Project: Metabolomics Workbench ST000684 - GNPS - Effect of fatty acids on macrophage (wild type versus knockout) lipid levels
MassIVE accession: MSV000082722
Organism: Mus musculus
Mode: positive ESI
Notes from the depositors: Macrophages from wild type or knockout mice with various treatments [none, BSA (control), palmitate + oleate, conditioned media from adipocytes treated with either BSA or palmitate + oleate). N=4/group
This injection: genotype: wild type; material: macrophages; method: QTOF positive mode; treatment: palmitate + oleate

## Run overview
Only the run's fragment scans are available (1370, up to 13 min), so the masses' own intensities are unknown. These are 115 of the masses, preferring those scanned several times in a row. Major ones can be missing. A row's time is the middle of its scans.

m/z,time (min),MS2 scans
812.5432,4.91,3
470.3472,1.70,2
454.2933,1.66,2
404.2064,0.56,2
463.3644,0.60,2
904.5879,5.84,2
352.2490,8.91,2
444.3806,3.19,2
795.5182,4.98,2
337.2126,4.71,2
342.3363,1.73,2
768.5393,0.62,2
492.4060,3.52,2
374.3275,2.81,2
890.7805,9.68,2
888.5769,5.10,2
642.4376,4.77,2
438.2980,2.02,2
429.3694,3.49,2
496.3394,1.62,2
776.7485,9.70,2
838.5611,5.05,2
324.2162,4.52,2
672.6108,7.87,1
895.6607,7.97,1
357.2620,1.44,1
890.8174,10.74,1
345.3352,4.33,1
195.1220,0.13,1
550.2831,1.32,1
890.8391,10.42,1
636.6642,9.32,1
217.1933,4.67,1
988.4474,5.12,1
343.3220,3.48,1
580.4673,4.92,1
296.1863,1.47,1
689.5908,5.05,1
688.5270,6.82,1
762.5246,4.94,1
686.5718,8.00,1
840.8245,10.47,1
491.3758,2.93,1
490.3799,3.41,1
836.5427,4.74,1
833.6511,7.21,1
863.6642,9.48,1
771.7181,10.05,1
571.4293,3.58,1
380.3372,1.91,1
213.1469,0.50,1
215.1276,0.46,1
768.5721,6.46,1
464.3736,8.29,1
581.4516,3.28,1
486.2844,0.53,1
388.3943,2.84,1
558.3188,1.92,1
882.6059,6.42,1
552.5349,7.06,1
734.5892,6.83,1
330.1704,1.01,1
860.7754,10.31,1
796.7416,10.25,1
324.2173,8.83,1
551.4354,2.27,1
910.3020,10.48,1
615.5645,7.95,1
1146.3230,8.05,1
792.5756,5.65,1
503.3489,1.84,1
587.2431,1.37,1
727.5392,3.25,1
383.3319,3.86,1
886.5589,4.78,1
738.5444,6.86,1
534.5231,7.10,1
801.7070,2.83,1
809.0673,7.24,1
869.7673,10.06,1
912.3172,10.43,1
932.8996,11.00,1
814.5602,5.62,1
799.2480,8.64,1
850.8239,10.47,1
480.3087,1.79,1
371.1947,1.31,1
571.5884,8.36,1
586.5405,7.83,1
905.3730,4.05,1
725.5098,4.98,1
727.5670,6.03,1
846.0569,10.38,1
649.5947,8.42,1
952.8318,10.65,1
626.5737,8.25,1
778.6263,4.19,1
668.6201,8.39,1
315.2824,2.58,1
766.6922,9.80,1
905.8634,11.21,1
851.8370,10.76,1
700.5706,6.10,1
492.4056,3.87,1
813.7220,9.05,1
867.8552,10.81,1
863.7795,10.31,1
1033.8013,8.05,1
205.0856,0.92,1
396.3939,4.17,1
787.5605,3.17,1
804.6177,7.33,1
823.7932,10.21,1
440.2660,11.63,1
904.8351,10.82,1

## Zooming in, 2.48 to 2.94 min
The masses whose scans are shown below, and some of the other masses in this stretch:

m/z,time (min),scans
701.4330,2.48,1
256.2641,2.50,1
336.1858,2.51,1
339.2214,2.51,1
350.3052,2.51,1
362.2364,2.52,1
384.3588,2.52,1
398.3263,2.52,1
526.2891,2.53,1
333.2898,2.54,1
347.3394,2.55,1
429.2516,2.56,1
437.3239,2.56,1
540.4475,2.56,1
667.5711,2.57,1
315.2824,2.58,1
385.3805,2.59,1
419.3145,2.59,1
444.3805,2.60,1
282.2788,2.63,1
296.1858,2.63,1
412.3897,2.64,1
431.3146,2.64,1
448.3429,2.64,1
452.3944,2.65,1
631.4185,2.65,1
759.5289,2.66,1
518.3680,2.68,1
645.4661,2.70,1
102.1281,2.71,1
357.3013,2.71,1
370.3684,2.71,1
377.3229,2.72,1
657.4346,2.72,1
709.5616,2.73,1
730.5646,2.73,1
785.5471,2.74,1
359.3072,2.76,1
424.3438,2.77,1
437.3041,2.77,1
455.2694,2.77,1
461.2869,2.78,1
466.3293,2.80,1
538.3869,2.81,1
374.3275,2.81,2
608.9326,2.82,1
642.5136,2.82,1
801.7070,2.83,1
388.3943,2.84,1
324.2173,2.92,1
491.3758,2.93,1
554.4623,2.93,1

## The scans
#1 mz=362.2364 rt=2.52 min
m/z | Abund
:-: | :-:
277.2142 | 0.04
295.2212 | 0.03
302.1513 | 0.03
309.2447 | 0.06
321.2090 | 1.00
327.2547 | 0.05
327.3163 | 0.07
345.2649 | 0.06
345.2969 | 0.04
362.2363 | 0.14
Ranked ion formulas (unconfirmed): C18H36NO4S+, score 0.39. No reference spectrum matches.

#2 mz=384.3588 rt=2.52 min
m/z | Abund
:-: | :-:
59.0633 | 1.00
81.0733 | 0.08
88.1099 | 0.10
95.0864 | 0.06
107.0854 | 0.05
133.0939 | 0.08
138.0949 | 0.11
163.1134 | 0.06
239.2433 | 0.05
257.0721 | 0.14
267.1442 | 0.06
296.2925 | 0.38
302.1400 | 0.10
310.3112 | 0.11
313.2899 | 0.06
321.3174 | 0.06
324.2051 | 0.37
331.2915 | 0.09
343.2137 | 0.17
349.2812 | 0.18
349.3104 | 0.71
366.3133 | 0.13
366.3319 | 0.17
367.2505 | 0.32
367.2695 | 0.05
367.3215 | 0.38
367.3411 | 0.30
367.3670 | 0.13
Best ion formula, uncertain: C22H46N3O2+. This scan alone may not settle the call.

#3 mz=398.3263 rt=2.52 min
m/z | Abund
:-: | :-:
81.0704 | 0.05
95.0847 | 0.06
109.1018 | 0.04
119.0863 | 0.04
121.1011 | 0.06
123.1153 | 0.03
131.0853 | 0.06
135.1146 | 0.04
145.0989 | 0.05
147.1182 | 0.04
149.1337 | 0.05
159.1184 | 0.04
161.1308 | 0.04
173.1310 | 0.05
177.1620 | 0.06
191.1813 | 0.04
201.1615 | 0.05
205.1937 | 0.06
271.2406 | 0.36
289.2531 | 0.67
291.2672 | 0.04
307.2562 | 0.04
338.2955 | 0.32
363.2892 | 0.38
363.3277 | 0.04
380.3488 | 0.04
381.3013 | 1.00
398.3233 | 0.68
Composition C23H44NO4+; not identified further.
Assigned peaks: m/z 398.3233 C23H44NO4+ precursor | m/z 381.3013 C23H41O4+ (loss of NH3) | m/z 363.2892 C23H39O3+ (loss of H2O + NH3) | m/z 289.2531 C20H33O+ | m/z 271.2406 C20H31+ | m/z 205.1937 C15H25+ (loss of C8H19NO4) | m/z 131.0853 C10H11+ | m/z 121.1011 C9H13+ | m/z 109.1018 C8H13+ | m/z 95.0847 C7H11+ | m/z 81.0704 C6H9+

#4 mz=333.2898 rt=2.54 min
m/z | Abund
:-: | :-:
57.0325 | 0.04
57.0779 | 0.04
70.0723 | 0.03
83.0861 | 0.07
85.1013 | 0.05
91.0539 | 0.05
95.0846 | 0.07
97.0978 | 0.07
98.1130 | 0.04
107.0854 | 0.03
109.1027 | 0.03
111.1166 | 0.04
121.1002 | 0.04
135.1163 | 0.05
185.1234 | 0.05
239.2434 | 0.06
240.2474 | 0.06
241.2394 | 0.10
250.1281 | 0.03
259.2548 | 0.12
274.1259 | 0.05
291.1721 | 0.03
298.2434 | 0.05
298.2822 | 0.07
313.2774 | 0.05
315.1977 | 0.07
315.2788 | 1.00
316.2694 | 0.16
Mass differences fit H2O to 315.2788. Ranked ion formulas (unconfirmed): C21H37N2O+, score 0.93. Top candidate: [M+H]+ of C21H36N2O. If C21H37N2O+: fragment formulas: 315.2788 C21H35N2+, 135.1163 C10H15+, 121.1002 C9H13+, 111.1166 C8H15+, 95.0846 C7H11+, 91.0539 C7H7+, 85.1013 C6H13+, 83.0861 C6H11+, 57.0325 C3H5O+. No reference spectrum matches.

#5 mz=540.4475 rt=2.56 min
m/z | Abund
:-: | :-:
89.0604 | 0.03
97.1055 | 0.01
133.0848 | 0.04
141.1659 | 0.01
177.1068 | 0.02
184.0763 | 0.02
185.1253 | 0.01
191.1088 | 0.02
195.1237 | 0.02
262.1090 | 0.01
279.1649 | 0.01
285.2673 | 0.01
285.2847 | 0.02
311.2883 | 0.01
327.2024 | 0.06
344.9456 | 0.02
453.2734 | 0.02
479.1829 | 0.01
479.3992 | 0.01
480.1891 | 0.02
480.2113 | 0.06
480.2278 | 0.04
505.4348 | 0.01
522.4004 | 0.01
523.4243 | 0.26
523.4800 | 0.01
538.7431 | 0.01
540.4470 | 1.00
Best ion formula, uncertain: C28H62NO8+. This scan alone may not settle the call.

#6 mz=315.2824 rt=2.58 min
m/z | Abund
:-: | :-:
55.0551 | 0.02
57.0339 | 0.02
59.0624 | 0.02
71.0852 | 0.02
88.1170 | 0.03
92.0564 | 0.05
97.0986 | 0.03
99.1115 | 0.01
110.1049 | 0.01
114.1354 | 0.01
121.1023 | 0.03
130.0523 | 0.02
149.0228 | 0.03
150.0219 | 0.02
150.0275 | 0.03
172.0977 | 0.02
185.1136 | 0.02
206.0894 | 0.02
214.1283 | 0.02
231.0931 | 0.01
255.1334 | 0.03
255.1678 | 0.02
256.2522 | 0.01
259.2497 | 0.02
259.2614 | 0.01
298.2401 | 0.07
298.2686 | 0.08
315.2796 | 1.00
Small ions: 71.0852 C5H11+, 57.0339 C3H5O+, 55.0551 C4H7+. No formula scored well. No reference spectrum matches.

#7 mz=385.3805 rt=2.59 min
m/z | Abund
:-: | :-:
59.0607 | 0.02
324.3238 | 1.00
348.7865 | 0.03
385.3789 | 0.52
Ranked ion formulas (unconfirmed): C23H49N2O2+, score 0.15. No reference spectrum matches.

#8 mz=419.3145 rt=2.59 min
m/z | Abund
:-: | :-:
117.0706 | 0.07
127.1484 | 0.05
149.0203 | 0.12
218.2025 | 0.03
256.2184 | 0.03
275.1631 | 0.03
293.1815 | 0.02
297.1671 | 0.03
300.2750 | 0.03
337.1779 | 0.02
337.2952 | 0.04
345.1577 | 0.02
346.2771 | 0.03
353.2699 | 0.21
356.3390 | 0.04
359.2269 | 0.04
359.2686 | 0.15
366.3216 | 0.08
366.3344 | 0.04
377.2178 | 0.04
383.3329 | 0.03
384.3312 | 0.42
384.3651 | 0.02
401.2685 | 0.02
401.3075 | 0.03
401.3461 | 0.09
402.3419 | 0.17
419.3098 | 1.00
Small ions: 127.1484 C9H19+, 117.0706 C9H9+. No formula scored well. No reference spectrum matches.

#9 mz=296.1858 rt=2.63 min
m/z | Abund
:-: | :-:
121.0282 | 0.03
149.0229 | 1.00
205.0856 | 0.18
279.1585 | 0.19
[M+NH4]+ of C16H22O4; probably Dibutyl phthalate, CCCCOC(=O)c1ccccc1C(=O)OCCCC or a near isomer. Likely class: Benzene and substituted derivatives.
Possible structures for C16H22O4 [M+NH4]+ (probability): Dibutyl phthalate, CCCCOC(=O)c1ccccc1C(=O)OCCCC (0.45) | Diisobutyl phthalate, CC(C)COC(=O)c1ccccc1C(=O)OCC(C)C (0.03) | something else (0.52)
Assigned peaks: m/z 279.1585 C16H23O4+ (loss of NH3) | m/z 149.0229 C8H5O3+

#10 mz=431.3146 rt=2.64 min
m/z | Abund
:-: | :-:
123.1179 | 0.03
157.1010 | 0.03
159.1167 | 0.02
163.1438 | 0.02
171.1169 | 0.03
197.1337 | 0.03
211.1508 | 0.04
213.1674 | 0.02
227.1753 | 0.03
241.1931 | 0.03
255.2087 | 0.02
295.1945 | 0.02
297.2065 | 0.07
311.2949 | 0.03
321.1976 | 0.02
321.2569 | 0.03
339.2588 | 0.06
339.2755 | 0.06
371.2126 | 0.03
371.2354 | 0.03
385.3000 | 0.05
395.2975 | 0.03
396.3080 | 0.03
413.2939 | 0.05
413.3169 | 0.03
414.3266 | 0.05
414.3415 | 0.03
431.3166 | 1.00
Best ion formula, uncertain: C27H43O4+.

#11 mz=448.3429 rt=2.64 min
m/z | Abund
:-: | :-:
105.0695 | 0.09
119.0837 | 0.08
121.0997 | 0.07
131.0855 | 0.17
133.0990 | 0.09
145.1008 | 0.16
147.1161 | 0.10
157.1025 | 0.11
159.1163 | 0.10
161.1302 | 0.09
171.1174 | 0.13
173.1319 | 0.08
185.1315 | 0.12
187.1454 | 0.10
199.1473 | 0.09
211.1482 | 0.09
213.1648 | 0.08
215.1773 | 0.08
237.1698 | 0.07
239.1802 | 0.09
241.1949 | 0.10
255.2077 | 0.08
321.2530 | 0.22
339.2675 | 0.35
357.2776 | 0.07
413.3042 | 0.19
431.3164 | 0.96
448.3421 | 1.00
Composition C27H46NO4+; not identified further. Likely class: Glycerolipids.
Assigned peaks: m/z 448.3421 C27H46NO4+ precursor | m/z 431.3164 C27H43O4+ (loss of NH3) | m/z 413.3042 C27H41O3+ (loss of H2O + NH3) | m/z 357.2776 C24H37O2+ (loss of C3H9NO2) | m/z 339.2675 C24H35O+ | m/z 241.1949 C18H25+ | m/z 239.1802 C18H23+ | m/z 213.1648 C16H21+ | m/z 211.1482 C16H19+ | m/z 199.1473 C15H19+ | m/z 185.1315 C14H17+ | m/z 173.1319 C13H17+ | m/z 171.1174 C13H15+ | m/z 159.1163 C12H15+ | m/z 147.1161 C11H15+ | m/z 145.1008 C11H13+ | m/z 131.0855 C10H11+ | m/z 105.0695 C8H9+

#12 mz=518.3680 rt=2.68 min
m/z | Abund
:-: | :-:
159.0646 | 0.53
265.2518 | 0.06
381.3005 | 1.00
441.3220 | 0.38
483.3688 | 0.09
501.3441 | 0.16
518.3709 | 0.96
[M+NH4]+ of C27H48O8; a weak lead is 2,3-diacetyloxypropyl 12-acetyloxyoctadecanoate, CCCCCCC(CCCCCCCCCCC(=O)OCC(COC(C)=O)OC(C)=O)OC(C)=O or something close to it.
Possible structures for C27H48O8 [M+NH4]+ (probability): 2,3-diacetyloxypropyl 12-acetyloxyoctadecanoate, CCCCCCC(CCCCCCCCCCC(=O)OCC(COC(C)=O)OC(C)=O)OC(C)=O (0.39) | 1,3-diacetyloxypropan-2-yl 12-acetyloxyoctadecanoate, CCCCCCC(CCCCCCCCCCC(=O)OC(COC(C)=O)COC(C)=O)OC(C)=O (0.07) | 2,3-diacetyloxypropyl 10-acetyloxyoctadecanoate, CCCCCCCCC(CCCCCCCCC(=O)OCC(COC(C)=O)OC(C)=O)OC(C)=O (0.04) | something else (0.50)
Assigned peaks: m/z 518.3709 C27H52NO8+ precursor | m/z 501.3441 C27H49O8+ (loss of NH3) | m/z 441.3220 C25H45O6+ (loss of C2H7NO2) | m/z 381.3005 C23H41O4+ (loss of C4H11NO4) | m/z 265.2518 C18H33O+ | m/z 159.0646 C7H11O4+

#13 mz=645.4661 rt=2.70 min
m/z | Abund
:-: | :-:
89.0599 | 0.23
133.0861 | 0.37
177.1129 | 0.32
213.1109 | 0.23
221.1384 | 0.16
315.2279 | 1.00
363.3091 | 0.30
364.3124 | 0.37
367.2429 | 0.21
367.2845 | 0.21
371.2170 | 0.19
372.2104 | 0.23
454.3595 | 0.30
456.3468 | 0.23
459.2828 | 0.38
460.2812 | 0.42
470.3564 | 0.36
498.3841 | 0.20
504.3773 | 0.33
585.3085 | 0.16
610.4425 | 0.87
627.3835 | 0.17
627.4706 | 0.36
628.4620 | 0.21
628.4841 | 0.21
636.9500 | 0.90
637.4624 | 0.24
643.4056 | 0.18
Small ions: 133.0861 C6H13O3+, 89.0599 C4H9O2+. Possible markers: 133.0861 (polyethylene glycol unit), 89.0599 (polyethylene glycol unit). No formula scored well. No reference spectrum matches.

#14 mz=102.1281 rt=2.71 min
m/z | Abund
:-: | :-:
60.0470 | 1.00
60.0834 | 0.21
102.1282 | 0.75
Best ion formula, uncertain: C6H16N+.

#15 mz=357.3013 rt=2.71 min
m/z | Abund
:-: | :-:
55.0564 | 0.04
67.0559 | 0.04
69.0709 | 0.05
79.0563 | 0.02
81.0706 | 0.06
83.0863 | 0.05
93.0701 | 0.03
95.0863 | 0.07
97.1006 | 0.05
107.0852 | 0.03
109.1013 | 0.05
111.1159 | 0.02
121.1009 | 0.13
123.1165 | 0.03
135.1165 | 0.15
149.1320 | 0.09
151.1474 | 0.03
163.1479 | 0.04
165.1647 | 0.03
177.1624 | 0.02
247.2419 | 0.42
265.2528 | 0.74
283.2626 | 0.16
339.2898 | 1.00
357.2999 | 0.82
Lipid MG 18:1 (C21H40O4, [M+H]+), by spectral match. Belongs to monoacylglycerol.
Assigned peaks: m/z 357.2999 C21H41O4+ precursor | m/z 339.2898 C21H39O3+ (loss of H2O) | m/z 283.2626 C18H35O2+ (loss of C3H6O2) | m/z 265.2528 C18H33O+ (loss of C3H8O3) | m/z 247.2419 C18H31+ | m/z 163.1479 C12H19+ | m/z 151.1474 C11H19+ | m/z 149.1320 C11H17+ | m/z 135.1165 C10H15+ | m/z 123.1165 C9H15+ | m/z 121.1009 C9H13+ | m/z 111.1159 C8H15+ | m/z 109.1013 C8H13+ | m/z 107.0852 C8H11+ | m/z 97.1006 C7H13+ | m/z 95.0863 C7H11+ | m/z 93.0701 C7H9+ | m/z 83.0863 C6H11+ | m/z 81.0706 C6H9+

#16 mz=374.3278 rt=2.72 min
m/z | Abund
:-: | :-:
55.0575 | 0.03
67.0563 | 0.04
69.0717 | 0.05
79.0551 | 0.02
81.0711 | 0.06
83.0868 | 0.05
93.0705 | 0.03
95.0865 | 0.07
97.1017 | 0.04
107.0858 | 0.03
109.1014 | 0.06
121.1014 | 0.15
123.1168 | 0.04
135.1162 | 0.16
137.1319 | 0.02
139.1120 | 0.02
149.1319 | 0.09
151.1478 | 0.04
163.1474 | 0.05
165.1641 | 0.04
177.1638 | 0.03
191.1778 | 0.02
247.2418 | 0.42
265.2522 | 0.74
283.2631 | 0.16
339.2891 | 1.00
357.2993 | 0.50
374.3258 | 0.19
Composition C21H44NO4+; not identified further. Likely class: Glycerolipids.
Assigned peaks: m/z 374.3258 C21H44NO4+ precursor | m/z 357.2993 C21H41O4+ (loss of NH3) | m/z 339.2891 C21H39O3+ (loss of H2O + NH3) | m/z 283.2631 C18H35O2+ (loss of C3H9NO2) | m/z 265.2522 C18H33O+ | m/z 247.2418 C18H31+ | m/z 163.1474 C12H19+ | m/z 149.1319 C11H17+ | m/z 135.1162 C10H15+ | m/z 121.1014 C9H13+ | m/z 109.1014 C8H13+ | m/z 97.1017 C7H13+ | m/z 95.0865 C7H11+

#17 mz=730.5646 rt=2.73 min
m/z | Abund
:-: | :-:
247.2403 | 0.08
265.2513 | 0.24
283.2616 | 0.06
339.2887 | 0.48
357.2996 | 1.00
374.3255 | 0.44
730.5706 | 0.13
Ranked ion formulas (unconfirmed): C44H76NO7+, score 0.14; C41H80NO7S+, score 0.09. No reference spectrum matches.

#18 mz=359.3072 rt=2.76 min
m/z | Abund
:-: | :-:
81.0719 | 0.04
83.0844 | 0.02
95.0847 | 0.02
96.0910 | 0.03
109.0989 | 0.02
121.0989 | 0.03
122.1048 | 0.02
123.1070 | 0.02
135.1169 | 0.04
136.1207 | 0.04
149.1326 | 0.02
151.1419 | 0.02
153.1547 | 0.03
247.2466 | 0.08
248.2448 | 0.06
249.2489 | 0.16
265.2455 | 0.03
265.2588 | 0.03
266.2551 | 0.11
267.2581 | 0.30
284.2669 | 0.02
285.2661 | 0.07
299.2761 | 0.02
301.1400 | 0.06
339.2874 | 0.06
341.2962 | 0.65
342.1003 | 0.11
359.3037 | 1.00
Mass differences fit H2O to 341.2962. Small ions: 135.1169 C10H15+. No formula scored well. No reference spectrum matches.

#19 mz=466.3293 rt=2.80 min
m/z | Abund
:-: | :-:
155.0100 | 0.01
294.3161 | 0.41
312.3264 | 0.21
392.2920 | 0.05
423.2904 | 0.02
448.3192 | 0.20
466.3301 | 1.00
C23H49NO6P+; most likely C23H48NO6P as [M+H]+. No structure assigned. Likely class: Glycerophospholipids.
Assigned peaks: m/z 466.3301 C23H49NO6P+ precursor | m/z 448.3192 C23H47NO5P+ (loss of H2O) | m/z 392.2920 C20H43NO4P+ (loss of C3H6O2) | m/z 312.3264 C20H42NO+ (loss of C3H7O5P) | m/z 294.3161 C20H40N+ (loss of C3H9O6P)

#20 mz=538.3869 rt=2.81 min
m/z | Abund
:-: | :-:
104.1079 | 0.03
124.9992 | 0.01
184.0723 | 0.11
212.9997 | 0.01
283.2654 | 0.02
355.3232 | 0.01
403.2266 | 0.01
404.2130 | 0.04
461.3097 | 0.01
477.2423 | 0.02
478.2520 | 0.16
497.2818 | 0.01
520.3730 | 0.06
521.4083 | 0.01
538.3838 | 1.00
Level 3: LPC 19:0 | C27H56NO7P | [M+H]+.
Assigned peaks: m/z 538.3838 C27H57NO7P+ precursor | m/z 520.3730 C27H55NO6P+ (loss of H2O) | m/z 184.0723 C5H15NO4P+ | m/z 124.9992 C2H6O4P+

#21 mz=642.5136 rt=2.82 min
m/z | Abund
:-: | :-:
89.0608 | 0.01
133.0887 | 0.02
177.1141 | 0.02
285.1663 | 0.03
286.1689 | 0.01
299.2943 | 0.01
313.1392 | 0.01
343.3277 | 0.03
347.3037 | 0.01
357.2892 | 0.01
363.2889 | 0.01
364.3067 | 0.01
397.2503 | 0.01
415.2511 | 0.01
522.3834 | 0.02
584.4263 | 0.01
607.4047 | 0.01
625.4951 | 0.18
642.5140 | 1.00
Composition C33H72NO10+; not identified further. This scan alone may not settle the call.

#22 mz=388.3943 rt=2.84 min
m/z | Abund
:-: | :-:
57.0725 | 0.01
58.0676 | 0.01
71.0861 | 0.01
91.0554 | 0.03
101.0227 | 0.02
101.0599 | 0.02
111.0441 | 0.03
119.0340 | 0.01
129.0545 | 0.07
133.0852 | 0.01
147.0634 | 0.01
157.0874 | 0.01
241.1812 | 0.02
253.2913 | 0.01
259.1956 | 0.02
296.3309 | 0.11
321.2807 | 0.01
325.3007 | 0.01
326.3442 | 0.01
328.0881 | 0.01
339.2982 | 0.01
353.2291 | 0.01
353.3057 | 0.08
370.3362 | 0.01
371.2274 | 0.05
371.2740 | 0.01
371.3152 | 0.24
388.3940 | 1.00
Composition C27H50N+; not identified further.

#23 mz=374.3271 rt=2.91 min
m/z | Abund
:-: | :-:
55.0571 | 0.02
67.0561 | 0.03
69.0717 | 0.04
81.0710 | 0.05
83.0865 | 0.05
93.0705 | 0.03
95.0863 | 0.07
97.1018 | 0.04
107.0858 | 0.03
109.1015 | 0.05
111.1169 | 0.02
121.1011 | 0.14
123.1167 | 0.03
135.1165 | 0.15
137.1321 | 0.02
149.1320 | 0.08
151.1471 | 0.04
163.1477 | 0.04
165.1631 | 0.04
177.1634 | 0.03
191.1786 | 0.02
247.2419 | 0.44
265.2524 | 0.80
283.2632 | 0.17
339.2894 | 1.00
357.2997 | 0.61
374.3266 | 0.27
Lipid MG 18:1 (C21H40O4, [M+NH4]+); chains and positions are not fixed.
Assigned peaks: m/z 374.3266 C21H44NO4+ precursor | m/z 357.2997 C21H41O4+ (loss of NH3) | m/z 339.2894 C21H39O3+ (loss of H2O + NH3) | m/z 283.2632 C18H35O2+ (loss of C3H9NO2) | m/z 265.2524 C18H33O+ | m/z 247.2419 C18H31+ | m/z 163.1477 C12H19+ | m/z 149.1320 C11H17+ | m/z 135.1165 C10H15+ | m/z 121.1011 C9H13+ | m/z 109.1015 C8H13+ | m/z 97.1018 C7H13+ | m/z 95.0863 C7H11+

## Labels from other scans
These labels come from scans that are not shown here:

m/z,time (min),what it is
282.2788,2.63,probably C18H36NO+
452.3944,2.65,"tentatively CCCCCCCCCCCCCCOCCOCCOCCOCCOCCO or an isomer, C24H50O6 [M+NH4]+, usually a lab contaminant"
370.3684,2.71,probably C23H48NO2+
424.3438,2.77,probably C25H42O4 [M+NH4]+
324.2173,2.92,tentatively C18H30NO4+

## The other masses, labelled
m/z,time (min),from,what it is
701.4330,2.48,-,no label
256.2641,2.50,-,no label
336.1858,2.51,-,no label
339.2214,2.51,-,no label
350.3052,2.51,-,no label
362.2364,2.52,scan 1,no label
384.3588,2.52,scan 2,tentatively C22H46N3O2+
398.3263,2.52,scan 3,C23H44NO4+
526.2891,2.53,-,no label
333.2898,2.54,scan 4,no label
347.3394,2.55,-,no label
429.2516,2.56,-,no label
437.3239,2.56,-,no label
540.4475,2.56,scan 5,tentatively C28H62NO8+
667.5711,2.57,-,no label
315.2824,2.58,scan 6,no label
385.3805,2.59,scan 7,no label
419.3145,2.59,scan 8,no label
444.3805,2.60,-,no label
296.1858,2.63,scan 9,"likely Dibutyl phthalate or an isomer, C16H22O4 [M+NH4]+, usually a lab contaminant"
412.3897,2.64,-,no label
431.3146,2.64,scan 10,tentatively C27H43O4+
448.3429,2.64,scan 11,C27H46NO4+
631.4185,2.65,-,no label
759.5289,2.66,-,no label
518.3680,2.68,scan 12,"tentatively 2,3-diacetyloxypropyl 12-acetyloxyoctadecanoate or an isomer, C27H48O8 [M+NH4]+"
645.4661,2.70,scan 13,no label
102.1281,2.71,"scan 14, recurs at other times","tentatively C6H16N+ (perhaps background, or a peak's tail)"
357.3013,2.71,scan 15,"putatively MG 18:1, C21H40O4 [M+H]+"
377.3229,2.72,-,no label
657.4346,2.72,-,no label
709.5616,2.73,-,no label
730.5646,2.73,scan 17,no label
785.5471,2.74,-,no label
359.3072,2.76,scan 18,no label
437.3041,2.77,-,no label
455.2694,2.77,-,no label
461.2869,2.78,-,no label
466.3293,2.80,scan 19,probably C23H48NO6P [M+H]+
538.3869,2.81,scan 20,"LPC 19:0, C27H56NO7P [M+H]+"
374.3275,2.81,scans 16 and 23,"MG 18:1, C21H40O4 [M+NH4]+"
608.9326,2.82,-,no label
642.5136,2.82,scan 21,probably C33H72NO10+
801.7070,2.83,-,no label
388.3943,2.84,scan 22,probably C27H50N+
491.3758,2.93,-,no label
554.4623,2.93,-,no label